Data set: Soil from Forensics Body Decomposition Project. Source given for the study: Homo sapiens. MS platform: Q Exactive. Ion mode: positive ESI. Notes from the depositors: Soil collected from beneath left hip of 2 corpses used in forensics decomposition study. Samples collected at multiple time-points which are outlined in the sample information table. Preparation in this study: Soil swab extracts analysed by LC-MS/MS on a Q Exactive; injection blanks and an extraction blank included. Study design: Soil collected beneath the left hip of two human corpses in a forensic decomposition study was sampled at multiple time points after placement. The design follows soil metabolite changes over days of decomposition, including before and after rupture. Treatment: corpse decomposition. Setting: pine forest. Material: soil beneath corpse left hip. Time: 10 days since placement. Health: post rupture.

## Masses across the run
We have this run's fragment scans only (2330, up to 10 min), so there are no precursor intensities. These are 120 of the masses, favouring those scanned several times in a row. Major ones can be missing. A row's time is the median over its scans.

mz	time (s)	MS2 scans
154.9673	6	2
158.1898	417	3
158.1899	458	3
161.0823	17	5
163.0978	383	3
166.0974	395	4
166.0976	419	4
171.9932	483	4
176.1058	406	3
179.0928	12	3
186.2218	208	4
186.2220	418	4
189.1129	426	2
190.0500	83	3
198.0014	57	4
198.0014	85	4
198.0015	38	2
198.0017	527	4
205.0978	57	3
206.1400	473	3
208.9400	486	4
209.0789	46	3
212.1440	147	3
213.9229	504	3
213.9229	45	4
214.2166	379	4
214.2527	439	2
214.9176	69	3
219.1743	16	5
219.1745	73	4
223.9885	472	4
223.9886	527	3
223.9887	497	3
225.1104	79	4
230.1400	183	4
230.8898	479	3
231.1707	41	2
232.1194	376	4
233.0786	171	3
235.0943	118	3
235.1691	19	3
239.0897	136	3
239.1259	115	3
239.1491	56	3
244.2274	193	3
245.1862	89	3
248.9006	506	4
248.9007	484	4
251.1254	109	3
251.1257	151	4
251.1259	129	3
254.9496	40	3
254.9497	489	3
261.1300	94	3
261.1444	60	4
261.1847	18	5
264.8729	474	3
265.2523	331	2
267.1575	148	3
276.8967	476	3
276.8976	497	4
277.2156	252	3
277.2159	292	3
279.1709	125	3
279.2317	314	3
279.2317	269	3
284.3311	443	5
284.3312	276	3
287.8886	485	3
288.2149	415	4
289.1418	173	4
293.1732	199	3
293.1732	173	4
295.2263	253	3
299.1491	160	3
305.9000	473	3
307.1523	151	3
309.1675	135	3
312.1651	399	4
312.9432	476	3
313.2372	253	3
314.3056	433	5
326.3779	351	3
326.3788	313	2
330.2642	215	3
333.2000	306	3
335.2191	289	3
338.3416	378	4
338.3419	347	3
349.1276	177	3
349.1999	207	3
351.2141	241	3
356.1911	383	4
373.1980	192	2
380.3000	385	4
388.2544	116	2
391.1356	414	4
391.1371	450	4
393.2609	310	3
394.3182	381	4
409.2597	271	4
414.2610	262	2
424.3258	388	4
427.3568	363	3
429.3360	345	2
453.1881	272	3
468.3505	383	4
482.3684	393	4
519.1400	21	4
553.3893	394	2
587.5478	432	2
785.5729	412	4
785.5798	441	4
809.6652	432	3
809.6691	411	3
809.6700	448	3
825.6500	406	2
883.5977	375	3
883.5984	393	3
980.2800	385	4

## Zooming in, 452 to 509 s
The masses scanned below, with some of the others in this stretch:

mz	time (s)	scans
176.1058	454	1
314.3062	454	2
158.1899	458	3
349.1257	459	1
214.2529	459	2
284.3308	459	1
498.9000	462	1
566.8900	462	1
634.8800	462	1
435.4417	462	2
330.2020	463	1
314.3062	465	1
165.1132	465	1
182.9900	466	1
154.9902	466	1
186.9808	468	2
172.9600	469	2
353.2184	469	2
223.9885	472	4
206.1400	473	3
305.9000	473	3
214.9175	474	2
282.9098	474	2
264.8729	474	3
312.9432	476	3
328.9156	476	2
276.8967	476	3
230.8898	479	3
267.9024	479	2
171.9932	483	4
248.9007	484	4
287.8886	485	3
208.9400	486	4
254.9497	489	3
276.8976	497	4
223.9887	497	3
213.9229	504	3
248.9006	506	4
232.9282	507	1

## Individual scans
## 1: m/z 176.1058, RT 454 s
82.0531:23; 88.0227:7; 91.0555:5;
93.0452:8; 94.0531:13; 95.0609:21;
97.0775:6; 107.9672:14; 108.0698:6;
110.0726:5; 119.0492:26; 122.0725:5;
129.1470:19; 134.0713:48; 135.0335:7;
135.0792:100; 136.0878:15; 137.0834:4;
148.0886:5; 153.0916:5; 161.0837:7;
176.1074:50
Best ion formula, uncertain: C11H14NO+. This scan alone may not settle the call.

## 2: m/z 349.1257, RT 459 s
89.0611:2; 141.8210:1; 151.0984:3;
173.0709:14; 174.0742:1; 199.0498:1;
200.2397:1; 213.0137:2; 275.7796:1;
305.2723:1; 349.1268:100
Not annotated.

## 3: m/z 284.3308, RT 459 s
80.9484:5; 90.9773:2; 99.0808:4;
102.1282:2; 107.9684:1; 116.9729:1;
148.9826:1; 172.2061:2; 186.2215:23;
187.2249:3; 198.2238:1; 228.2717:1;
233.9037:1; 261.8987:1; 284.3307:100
Best ion formula, uncertain: C19H42N+. This spectrum alone may not be enough to confirm it.
Assigned peaks: 102.1282 C6H16N+; 172.2061 C11H26N+; 186.2215 C12H28N+; 284.3307 precursor

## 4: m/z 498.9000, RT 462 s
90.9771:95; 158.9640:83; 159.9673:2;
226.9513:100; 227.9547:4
Likely salt cluster ion.

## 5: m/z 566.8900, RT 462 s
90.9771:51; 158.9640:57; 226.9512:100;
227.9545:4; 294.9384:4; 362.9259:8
Likely salt cluster ion.

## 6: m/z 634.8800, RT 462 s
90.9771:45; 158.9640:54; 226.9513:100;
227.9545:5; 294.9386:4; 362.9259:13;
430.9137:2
Likely salt cluster ion.

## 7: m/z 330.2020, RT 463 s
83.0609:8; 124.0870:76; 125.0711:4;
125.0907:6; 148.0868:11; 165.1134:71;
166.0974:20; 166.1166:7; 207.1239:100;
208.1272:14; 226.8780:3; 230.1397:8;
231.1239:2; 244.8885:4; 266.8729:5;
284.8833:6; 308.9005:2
Fragments with one fitting formula: 166.0974 C8H12N3O+, 83.0609 C4H7N2+. Formula candidates: C15H28N3O5+, score 0.45.

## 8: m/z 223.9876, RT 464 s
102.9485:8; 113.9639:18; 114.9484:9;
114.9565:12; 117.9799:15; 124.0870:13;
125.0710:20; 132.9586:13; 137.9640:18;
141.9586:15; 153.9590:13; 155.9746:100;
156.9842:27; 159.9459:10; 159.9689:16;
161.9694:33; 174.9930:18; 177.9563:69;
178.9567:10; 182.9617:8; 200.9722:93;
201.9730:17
Likely inorganic or metal-containing ion.

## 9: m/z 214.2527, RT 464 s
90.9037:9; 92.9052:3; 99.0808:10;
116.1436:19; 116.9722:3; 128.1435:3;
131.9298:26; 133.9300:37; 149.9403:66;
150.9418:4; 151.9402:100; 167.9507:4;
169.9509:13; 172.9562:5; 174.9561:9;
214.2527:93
Ion C14H32N+, likely [M+H]+ of C14H31N; structure open. Much of the strong signal is not assigned to this ion.

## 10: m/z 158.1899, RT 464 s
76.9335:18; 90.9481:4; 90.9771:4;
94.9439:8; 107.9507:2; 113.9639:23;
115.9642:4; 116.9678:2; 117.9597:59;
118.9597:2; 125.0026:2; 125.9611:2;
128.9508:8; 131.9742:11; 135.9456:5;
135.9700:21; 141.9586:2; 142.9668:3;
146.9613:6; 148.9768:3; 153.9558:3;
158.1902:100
Likely inorganic or metal-containing ion.

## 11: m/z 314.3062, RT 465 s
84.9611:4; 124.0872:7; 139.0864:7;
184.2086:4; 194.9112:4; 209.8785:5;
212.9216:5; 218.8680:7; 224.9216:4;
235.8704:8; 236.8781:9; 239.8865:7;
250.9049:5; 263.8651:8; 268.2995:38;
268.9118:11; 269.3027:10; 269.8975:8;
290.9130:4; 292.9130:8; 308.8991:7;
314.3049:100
Tentatively CCCCCCCCCCCCCNC(C(=O)O)C(C)CC or a related isomer (C19H39NO2, [M+H]+).

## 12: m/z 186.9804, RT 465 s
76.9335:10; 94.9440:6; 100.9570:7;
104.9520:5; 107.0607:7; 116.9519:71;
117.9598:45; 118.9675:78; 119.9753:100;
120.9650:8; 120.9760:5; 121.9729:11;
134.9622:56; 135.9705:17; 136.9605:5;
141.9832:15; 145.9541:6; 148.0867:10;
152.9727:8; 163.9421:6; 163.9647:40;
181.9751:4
Likely inorganic or metal-containing ion.

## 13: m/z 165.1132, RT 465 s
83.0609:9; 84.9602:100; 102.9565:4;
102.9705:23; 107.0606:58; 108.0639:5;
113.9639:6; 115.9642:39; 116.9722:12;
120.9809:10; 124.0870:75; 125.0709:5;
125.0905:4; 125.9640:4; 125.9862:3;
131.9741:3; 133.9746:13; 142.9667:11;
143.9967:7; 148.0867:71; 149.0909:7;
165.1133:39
Best ion formula, uncertain: C8H13N4+.

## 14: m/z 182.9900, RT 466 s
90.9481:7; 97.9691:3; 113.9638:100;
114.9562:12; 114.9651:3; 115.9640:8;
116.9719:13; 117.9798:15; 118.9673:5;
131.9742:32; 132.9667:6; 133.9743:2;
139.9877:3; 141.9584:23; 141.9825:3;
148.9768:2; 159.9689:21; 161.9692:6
Likely inorganic or metal-containing ion.

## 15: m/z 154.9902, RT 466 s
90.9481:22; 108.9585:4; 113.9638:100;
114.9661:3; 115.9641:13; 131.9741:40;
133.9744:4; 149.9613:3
Likely inorganic or metal-containing ion.

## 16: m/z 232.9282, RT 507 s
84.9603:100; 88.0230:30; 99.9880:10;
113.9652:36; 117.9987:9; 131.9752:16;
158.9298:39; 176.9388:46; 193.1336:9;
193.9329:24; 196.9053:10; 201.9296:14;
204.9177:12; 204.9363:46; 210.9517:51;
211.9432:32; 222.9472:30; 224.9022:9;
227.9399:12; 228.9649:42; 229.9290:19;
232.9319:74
Likely inorganic or metal-containing ion. This scan alone may not settle the call.

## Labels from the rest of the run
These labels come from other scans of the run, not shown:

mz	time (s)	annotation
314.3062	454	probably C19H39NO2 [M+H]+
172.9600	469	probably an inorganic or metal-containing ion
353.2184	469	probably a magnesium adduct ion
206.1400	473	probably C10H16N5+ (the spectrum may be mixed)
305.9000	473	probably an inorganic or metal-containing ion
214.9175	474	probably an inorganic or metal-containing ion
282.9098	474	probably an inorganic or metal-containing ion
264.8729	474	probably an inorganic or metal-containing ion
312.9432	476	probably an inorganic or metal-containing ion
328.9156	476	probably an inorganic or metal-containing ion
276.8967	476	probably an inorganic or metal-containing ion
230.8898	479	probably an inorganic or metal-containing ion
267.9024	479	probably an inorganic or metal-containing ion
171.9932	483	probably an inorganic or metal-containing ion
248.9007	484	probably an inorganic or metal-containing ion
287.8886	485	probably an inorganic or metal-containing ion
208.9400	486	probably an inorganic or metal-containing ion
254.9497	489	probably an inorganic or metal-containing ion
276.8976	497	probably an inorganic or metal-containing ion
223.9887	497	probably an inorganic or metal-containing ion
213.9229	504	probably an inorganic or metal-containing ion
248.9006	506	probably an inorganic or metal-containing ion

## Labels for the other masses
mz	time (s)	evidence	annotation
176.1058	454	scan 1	tentatively C11H14NO+
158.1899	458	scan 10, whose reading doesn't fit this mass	not assigned
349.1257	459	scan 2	not assigned
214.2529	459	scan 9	probably C14H31N [M+H]+ (the spectrum may be mixed)
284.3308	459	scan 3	tentatively C19H42N+
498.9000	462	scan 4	probably a salt cluster ion
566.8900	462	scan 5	probably a salt cluster ion
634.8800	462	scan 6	probably a salt cluster ion
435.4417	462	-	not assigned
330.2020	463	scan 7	not assigned
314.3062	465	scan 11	tentatively CCCCCCCCCCCCCNC(C(=O)O)C(C)CC or an isomer, C19H39NO2 [M+H]+
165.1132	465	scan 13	tentatively C8H13N4+
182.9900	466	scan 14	probably an inorganic or metal-containing ion
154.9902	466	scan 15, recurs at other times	probably an inorganic or metal-containing ion (perhaps background, or a peak's tail)
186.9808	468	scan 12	probably an inorganic or metal-containing ion
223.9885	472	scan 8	probably an inorganic or metal-containing ion
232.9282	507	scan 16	probably an inorganic or metal-containing ion